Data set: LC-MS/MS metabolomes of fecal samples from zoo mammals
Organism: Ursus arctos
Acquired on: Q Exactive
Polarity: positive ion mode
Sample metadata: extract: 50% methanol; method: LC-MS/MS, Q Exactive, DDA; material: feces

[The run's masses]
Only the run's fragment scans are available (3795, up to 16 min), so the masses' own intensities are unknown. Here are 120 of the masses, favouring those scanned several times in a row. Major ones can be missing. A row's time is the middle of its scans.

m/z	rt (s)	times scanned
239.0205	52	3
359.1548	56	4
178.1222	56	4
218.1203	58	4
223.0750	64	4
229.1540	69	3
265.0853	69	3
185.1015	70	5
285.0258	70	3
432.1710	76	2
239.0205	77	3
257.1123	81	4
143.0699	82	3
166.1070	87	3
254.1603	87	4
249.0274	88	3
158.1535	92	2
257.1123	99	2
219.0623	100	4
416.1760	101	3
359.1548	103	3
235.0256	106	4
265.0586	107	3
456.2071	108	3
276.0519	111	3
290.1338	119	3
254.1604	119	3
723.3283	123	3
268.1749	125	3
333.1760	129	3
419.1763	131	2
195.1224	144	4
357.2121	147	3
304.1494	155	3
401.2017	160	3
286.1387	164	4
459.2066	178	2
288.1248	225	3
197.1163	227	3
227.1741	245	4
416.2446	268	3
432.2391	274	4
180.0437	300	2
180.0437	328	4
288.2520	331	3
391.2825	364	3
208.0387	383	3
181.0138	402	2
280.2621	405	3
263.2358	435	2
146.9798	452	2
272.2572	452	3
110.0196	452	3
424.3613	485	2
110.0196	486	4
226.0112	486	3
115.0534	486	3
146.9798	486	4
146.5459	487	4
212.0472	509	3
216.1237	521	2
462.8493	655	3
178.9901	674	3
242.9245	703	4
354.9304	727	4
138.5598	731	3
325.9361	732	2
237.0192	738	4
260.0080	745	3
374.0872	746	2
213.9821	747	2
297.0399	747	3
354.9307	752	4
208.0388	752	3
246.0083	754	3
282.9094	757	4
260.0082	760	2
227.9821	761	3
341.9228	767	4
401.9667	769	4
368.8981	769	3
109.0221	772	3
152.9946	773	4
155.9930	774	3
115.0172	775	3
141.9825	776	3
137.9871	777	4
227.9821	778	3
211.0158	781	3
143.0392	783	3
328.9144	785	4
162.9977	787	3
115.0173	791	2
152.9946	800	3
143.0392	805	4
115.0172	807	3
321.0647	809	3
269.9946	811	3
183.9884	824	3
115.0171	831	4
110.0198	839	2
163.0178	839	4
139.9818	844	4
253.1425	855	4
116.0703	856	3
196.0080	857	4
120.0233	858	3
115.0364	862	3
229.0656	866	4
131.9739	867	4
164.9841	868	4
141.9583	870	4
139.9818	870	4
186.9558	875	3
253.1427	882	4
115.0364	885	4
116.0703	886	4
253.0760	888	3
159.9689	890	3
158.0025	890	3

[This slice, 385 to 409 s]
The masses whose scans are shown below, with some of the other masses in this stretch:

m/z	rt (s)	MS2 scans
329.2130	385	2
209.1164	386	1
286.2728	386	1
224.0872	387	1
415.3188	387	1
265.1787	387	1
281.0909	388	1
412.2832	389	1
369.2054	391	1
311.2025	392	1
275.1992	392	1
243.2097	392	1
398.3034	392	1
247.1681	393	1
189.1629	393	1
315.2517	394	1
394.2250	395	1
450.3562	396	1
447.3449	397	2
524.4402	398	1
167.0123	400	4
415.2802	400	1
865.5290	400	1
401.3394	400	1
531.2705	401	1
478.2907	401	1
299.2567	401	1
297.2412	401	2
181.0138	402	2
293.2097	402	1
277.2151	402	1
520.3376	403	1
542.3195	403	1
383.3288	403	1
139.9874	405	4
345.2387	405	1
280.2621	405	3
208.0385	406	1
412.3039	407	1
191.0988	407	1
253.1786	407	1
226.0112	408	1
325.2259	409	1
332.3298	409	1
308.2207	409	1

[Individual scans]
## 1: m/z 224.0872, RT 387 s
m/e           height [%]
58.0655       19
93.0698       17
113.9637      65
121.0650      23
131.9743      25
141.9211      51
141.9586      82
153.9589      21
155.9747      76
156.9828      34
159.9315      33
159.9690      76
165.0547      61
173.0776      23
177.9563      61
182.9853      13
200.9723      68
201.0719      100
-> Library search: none. No confident formula. By mass alone: 121.0650 C8H9O+, 58.0655 C3H8N+.

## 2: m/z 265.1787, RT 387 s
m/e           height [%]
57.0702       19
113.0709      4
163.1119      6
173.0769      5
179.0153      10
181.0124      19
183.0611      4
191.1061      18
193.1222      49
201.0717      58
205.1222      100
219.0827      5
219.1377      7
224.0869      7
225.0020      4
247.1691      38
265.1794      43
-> Ion formula C16H25O3+; adduct and structure open. (p = 0.99).
Annotated peaks: 57.0702 C4H9+; 163.1119 C11H15O+; 191.1061 C12H15O2+ (C4H10O lost); 193.1222 C12H17O2+ (C4H8O lost); 205.1222 C13H17O2+ (C3H8O lost); 219.1377 C14H19O2+ (C2H6O lost); 247.1691 C16H23O2+ (H2O lost); 265.1794 C16H25O3+ precursor

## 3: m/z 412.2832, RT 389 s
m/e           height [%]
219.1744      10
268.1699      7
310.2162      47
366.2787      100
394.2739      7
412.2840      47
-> Likely formula C26H37NO3 ([M+H]+, ion C26H38NO3+). (p = 0.99).
Annotated peaks: 219.1744 C15H23O+; 268.1699 C18H22NO+; 310.2162 C21H28NO+; 366.2787 C25H36NO+ (CH2O2 lost); 394.2739 C26H36NO2+ (H2O lost); 412.2840 C26H38NO3+ precursor

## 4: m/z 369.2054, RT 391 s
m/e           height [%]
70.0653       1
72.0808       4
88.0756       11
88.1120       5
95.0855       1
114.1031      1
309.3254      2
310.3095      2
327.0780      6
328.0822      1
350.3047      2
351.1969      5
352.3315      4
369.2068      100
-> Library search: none. No confident formula. Neutral losses: H2O to 351.1969. By mass alone: 95.0855 C7H11+, 88.1120 C5H14N+, 88.0756 C4H10NO+, 72.0808 C4H10N+, 70.0653 C4H8N+.

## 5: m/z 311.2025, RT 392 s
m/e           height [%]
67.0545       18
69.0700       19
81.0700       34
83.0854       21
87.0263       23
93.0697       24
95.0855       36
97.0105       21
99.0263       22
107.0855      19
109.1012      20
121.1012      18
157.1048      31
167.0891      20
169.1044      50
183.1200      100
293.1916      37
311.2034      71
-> Tentative composition C18H31O2S+. Another ion of the same compound would help confirm this. (p = 0.88).
Annotated peaks: 67.0545 C5H7+; 69.0700 C5H9+; 81.0700 C6H9+; 83.0854 C6H11+; 87.0263 C4H7S+; 93.0697 C7H9+; 95.0855 C7H11+; 97.0105 C5H5S+; 99.0263 C5H7S+; 107.0855 C8H11+; 109.1012 C8H13+; 121.1012 C9H13+; 157.1048 C9H17S+; 167.0891 C10H15S+; 169.1044 C10H17S+; 183.1200 C11H19S+; 311.2034 C18H31O2S+ precursor

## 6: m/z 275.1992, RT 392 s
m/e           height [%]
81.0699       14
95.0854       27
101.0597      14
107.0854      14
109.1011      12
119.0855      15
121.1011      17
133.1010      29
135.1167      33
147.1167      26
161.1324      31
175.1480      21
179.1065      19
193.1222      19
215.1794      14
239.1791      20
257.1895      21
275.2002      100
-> Ion formula C18H27O2+; adduct and structure open. (p = 1.00).
Annotated peaks: 81.0699 C6H9+; 95.0854 C7H11+; 101.0597 C5H9O2+; 107.0854 C8H11+; 109.1011 C8H13+; 119.0855 C9H11+; 121.1011 C9H13+; 133.1010 C10H13+; 135.1167 C10H15+; 147.1167 C11H15+; 161.1324 C12H17+; 175.1480 C13H19+; 179.1065 C11H15O2+ (C7H12 lost); 193.1222 C12H17O2+ (C6H10 lost); 215.1794 C16H23+ (C2H4O2 lost); 239.1791 C18H23+ (2 H2O lost); 257.1895 C18H25O+ (H2O lost); 275.2002 C18H27O2+ precursor

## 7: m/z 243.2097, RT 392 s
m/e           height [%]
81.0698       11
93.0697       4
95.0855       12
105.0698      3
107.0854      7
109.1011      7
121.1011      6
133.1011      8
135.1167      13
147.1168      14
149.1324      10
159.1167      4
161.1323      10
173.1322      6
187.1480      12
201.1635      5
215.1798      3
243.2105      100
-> Ion formula C18H27+; adduct and structure open. (p = 1.00).
Annotated peaks: 81.0698 C6H9+; 93.0697 C7H9+; 95.0855 C7H11+; 105.0698 C8H9+; 107.0854 C8H11+; 109.1011 C8H13+; 121.1011 C9H13+; 133.1011 C10H13+; 135.1167 C10H15+; 147.1168 C11H15+ (C7H12 lost); 149.1324 C11H17+ (C7H10 lost); 159.1167 C12H15+ (C6H12 lost); 161.1323 C12H17+ (C6H10 lost); 173.1322 C13H17+ (C5H10 lost); 187.1480 C14H19+ (C4H8 lost); 201.1635 C15H21+ (C3H6 lost); 215.1798 C16H23+ (C2H4 lost); 243.2105 C18H27+ precursor

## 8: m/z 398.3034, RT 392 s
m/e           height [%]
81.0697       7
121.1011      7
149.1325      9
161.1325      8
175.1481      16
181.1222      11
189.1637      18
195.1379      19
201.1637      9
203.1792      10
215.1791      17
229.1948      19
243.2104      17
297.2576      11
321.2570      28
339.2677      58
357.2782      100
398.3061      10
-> Tentative composition C26H40NO2+. (p = 0.65).
Annotated peaks: 81.0697 C6H9+; 121.1011 C9H13+; 149.1325 C11H17+; 161.1325 C12H17+; 175.1481 C13H19+; 181.1222 C11H17O2+; 189.1637 C14H21+; 195.1379 C12H19O2+; 201.1637 C15H21+; 203.1792 C15H23+; 215.1791 C16H23+; 229.1948 C17H25+; 243.2104 C18H27+; 297.2576 C22H33+; 321.2570 C24H33+ (C2H7NO2 lost); 339.2677 C24H35O+ (C2H5NO lost); 357.2782 C24H37O2+ (C2H3N lost); 398.3061 C26H40NO2+ precursor

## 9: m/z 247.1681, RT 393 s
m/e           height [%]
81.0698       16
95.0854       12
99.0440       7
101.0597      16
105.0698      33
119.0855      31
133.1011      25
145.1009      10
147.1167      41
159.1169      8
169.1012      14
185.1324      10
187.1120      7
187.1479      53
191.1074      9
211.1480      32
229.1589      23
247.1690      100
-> Ion formula C16H23O2+; adduct and structure open. (p = 1.00).
Annotated peaks: 81.0698 C6H9+; 95.0854 C7H11+; 99.0440 C5H7O2+; 101.0597 C5H9O2+; 105.0698 C8H9+; 119.0855 C9H11+; 133.1011 C10H13+; 145.1009 C11H13+; 147.1167 C11H15+; 159.1169 C12H15+ (C4H8O2 lost); 169.1012 C13H13+; 185.1324 C14H17+ (C2H6O2 lost); 187.1120 C13H15O+ (C3H8O lost); 187.1479 C14H19+ (C2H4O2 lost); 191.1074 C12H15O2+ (C4H8 lost); 211.1480 C16H19+ (2 H2O lost); 229.1589 C16H21O+ (H2O lost); 247.1690 C16H23O2+ precursor

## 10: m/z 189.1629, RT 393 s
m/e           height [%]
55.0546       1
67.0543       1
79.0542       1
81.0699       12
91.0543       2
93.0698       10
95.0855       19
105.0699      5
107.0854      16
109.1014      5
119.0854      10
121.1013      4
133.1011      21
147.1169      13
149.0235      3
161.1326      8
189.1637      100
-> Ion formula C14H21+; adduct and structure open. (p = 1.00).
Annotated peaks: 67.0543 C5H7+; 79.0542 C6H7+; 81.0699 C6H9+; 91.0543 C7H7+ (C7H14 lost); 93.0698 C7H9+ (C7H12 lost); 95.0855 C7H11+ (C7H10 lost); 105.0699 C8H9+ (C6H12 lost); 107.0854 C8H11+ (C6H10 lost); 109.1014 C8H13+ (C6H8 lost); 119.0854 C9H11+ (C5H10 lost); 121.1013 C9H13+ (C5H8 lost); 133.1011 C10H13+ (C4H8 lost); 147.1169 C11H15+ (C3H6 lost); 161.1326 C12H17+ (C2H4 lost); 189.1637 C14H21+ precursor

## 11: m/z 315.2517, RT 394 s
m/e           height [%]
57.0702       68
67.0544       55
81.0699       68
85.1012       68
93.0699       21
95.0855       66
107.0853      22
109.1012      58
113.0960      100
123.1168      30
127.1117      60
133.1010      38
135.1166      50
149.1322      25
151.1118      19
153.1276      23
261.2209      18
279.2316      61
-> A weak lead: FA 18:1;O2, C18H34O4, [M+H]+. (p = 0.67).
Annotated peaks: 57.0702 C4H9+; 67.0544 C5H7+; 81.0699 C6H9+; 85.1012 C6H13+; 93.0699 C7H9+; 95.0855 C7H11+; 107.0853 C8H11+; 109.1012 C8H13+; 113.0960 C7H13O+; 123.1168 C9H15+; 127.1117 C8H15O+; 133.1010 C10H13+; 135.1166 C10H15+; 149.1322 C11H17+; 151.1118 C10H15O+; 153.1276 C10H17O+; 261.2209 C18H29O+ (3 H2O lost); 279.2316 C18H31O2+ (2 H2O lost)

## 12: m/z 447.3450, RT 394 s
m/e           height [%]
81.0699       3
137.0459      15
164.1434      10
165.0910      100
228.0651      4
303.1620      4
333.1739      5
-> Tentative composition C28H47O4+. (p = 0.81).
Annotated peaks: 165.0910 C10H13O2+

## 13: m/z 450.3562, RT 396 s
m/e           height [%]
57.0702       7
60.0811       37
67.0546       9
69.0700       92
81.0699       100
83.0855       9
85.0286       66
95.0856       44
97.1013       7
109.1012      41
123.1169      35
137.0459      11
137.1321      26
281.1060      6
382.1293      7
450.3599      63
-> Ion formula C27H48NO4+; adduct and structure open. (p = 0.99).
Annotated peaks: 57.0702 C4H9+; 60.0811 C3H10N+; 67.0546 C5H7+; 69.0700 C5H9+; 81.0699 C6H9+; 83.0855 C6H11+; 85.0286 C4H5O2+; 95.0856 C7H11+; 97.1013 C7H13+; 109.1012 C8H13+; 123.1169 C9H15+; 137.1321 C10H17+; 450.3599 C27H48NO4+ precursor

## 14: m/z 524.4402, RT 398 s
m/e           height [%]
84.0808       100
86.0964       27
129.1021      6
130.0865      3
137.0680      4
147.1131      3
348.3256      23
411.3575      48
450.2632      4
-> Likely formula C30H57N3O4 ([M+H]+, ion C30H58N3O4+). (p = 0.91). Likely class: Carboxylic acids and derivatives.
Annotated peaks: 84.0808 C5H10N+; 86.0964 C5H12N+; 129.1021 C6H13N2O+; 348.3256 C23H42NO+; 411.3575 C24H47N2O3+

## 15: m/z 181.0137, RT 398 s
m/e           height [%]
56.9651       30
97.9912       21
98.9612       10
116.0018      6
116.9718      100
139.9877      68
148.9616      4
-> Likely inorganic or metal-containing ion. (p = 0.80)

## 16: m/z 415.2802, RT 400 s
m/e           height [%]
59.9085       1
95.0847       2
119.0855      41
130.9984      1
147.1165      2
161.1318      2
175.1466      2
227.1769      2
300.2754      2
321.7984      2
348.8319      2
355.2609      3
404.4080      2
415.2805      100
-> Tentatively ChenoDeoxyCholic acid, CC(CCC(=O)O)C1CCC2C3C(O)CC4CC(O)CCC4(C)C3CCC12C or a related isomer (C24H40O4, [M+Na]+). (p = 0.56).
Annotated peaks: 95.0847 C7H11+; 119.0855 C9H11+; 147.1165 C11H15+; 161.1318 C12H17+; 355.2609 C22H36NaO2+ (C2H4O2 lost); 415.2805 C24H40NaO4+ precursor
Structure candidates for C24H40O4 [M+Na]+, most likely first: 0.34 ChenoDeoxyCholic acid, CC(CCC(=O)O)C1CCC2C3C(O)CC4CC(O)CCC4(C)C3CCC12C; 0.66 none of these

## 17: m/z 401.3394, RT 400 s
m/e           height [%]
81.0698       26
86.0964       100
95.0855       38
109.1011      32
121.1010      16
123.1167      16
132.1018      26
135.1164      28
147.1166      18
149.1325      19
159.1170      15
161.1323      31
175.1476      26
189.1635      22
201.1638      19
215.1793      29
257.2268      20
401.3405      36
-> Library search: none. No confident formula. By mass alone: 161.1323 C12H17+, 159.1170 C12H15+, 149.1325 C11H17+, 147.1166 C11H15+, 135.1164 C10H15+, 132.1018 C6H14NO2+, 123.1167 C9H15+, 121.1010 C9H13+, 109.1011 C8H13+, 95.0855 C7H11+, 86.0964 C5H12N+, 81.0698 C6H9+.

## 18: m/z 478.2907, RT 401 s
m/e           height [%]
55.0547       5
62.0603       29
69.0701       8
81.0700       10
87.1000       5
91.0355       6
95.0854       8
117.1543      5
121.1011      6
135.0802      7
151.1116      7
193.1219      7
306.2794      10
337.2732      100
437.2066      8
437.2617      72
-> Ion formula C23H45NO7P+; adduct and structure open. (p = 0.99). Likely class: Glycerophospholipids.
Annotated peaks: 55.0547 C4H7+; 62.0603 C2H8NO+; 69.0701 C5H9+; 81.0700 C6H9+; 95.0854 C7H11+; 121.1011 C9H13+; 135.0802 C9H11O+; 151.1116 C10H15O+; 193.1219 C12H17O2+; 306.2794 C20H36NO+; 337.2732 C21H37O3+

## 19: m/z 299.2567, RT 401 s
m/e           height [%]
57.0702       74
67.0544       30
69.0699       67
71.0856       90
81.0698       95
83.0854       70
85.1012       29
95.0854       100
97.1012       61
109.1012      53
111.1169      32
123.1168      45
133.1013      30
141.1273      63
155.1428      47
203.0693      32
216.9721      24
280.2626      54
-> Ion formula C18H35O3+; adduct and structure open. (p = 1.00). Likely class: Fatty Acyls.
Annotated peaks: 57.0702 C4H9+; 67.0544 C5H7+; 69.0699 C5H9+; 71.0856 C5H11+; 81.0698 C6H9+; 83.0854 C6H11+; 85.1012 C6H13+; 95.0854 C7H11+; 97.1012 C7H13+; 109.1012 C8H13+; 111.1169 C8H15+; 123.1168 C9H15+; 133.1013 C10H13+; 141.1273 C9H17O+; 155.1428 C10H19O+

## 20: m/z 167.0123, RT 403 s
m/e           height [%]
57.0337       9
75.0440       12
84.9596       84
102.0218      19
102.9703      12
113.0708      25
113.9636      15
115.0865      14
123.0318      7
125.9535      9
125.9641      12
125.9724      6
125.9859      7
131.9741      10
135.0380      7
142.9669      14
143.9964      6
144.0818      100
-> Likely calcium adduct ion: CaC5H7N2O2+. (p = 0.60)

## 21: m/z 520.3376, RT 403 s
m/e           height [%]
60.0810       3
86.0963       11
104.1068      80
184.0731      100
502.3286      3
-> LPC 18:2, C26H50NO7P, [M+H]+; lysophosphatidylcholine by its class-specific fragments.
Annotated peaks: 86.0963 C5H12N+; 104.1068 C5H14NO+; 184.0731 C5H15NO4P+

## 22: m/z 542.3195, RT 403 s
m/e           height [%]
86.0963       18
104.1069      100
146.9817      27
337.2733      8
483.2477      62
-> Appears at about the same time as scan 21, and the two masses fit one molecule, C26H50NO7P, as [M+H]+ there and [M+Na]+ here. The ion is then C26H50NNaO7P+.
Annotated peaks: 86.0963 C5H12N+; 104.1069 C5H14NO+; 146.9817 C2H5NaO4P+; 337.2733 C21H37O3+; 483.2477 C23H41NaO7P+ (C3H9N lost)

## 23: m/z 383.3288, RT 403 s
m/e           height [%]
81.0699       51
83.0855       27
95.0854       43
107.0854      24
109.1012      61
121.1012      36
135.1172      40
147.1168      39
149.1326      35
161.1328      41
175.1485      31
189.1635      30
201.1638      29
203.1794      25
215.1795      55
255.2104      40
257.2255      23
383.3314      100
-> Ion formula C27H43O+; adduct and structure open. (p = 0.99). Likely class: Steroids and steroid derivatives.
Annotated peaks: 81.0699 C6H9+; 83.0855 C6H11+; 95.0854 C7H11+; 107.0854 C8H11+; 109.1012 C8H13+; 121.1012 C9H13+; 135.1172 C10H15+; 147.1168 C11H15+; 149.1326 C11H17+; 161.1328 C12H17+; 175.1485 C13H19+; 189.1635 C14H21+; 201.1638 C15H21+; 203.1794 C15H23+; 215.1795 C16H23+; 255.2104 C19H27+; 257.2255 C19H29+; 383.3314 C27H43O+ precursor

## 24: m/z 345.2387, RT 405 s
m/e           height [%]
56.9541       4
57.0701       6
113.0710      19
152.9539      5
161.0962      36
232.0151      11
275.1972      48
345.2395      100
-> Likely formula C20H34O3 ([M+Na]+, ion C20H34NaO3+). (p = 0.81). Likely class: Prenol lipids. Another ion of the same compound would help confirm this.
Annotated peaks: 57.0701 C4H9+; 161.0962 C11H13O+; 275.1972 C16H28NaO2+ (C4H6O lost); 345.2395 C20H34NaO3+ precursor

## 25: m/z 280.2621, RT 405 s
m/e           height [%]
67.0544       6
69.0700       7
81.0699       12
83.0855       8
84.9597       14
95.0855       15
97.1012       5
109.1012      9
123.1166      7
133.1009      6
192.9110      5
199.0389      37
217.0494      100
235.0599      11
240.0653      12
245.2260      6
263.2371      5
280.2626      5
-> Ion formula C18H34NO+; adduct and structure open. Another ion of the same compound would help confirm this. Much of the strong signal is not assigned to this ion.

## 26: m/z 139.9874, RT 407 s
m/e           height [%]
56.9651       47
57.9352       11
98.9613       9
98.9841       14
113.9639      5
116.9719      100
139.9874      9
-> Likely inorganic or metal-containing ion. (p = 0.80)

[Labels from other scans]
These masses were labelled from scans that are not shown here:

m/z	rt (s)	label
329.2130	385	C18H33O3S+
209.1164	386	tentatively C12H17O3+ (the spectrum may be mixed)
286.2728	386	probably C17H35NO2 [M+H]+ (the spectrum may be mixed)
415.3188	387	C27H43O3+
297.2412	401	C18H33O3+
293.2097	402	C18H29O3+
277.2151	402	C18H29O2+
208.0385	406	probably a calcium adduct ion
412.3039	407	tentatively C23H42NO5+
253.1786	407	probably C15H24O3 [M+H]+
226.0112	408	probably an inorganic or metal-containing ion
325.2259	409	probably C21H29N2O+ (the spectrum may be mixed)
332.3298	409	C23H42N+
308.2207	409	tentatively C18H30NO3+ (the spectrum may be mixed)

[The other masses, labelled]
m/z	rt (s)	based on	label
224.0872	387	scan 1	unassigned
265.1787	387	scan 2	C16H25O3+
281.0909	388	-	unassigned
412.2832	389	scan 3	probably C26H37NO3 [M+H]+
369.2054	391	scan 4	unassigned
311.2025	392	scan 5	tentatively C18H31O2S+
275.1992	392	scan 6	C18H27O2+
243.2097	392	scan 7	C18H27+
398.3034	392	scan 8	tentatively C26H40NO2+
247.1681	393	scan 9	C16H23O2+
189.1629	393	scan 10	C14H21+
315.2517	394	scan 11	tentatively FA 18:1;O2, C18H34O4 [M+H]+
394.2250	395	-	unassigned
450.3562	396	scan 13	C27H48NO4+
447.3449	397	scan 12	tentatively C28H47O4+
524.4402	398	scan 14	probably C30H57N3O4 [M+H]+
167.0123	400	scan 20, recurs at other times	probably a calcium adduct ion (perhaps background, or a peak's tail)
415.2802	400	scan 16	tentatively ChenoDeoxyCholic acid or an isomer, C24H40O4 [M+Na]+
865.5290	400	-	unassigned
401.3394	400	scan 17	unassigned
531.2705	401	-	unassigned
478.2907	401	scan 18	C23H45NO7P+
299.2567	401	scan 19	C18H35O3+
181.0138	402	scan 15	probably an inorganic or metal-containing ion
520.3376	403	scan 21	LPC 18:2, C26H50NO7P [M+H]+
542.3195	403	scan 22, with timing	probably [M+Na]+ of the molecule that gives 520.3376 (LPC 18:2)
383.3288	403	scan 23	C27H43O+
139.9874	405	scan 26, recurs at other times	probably an inorganic or metal-containing ion (perhaps background, or a peak's tail)
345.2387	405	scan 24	probably C20H34O3 [M+Na]+
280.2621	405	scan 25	probably C18H34NO+ (the spectrum may be mixed)
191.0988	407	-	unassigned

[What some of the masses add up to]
- At 403 s, 2 masses probably come from one molecule, LPC 18:2 (C26H50NO7P): 520.3376 [M+H]+ and 542.3195 [M+Na]+.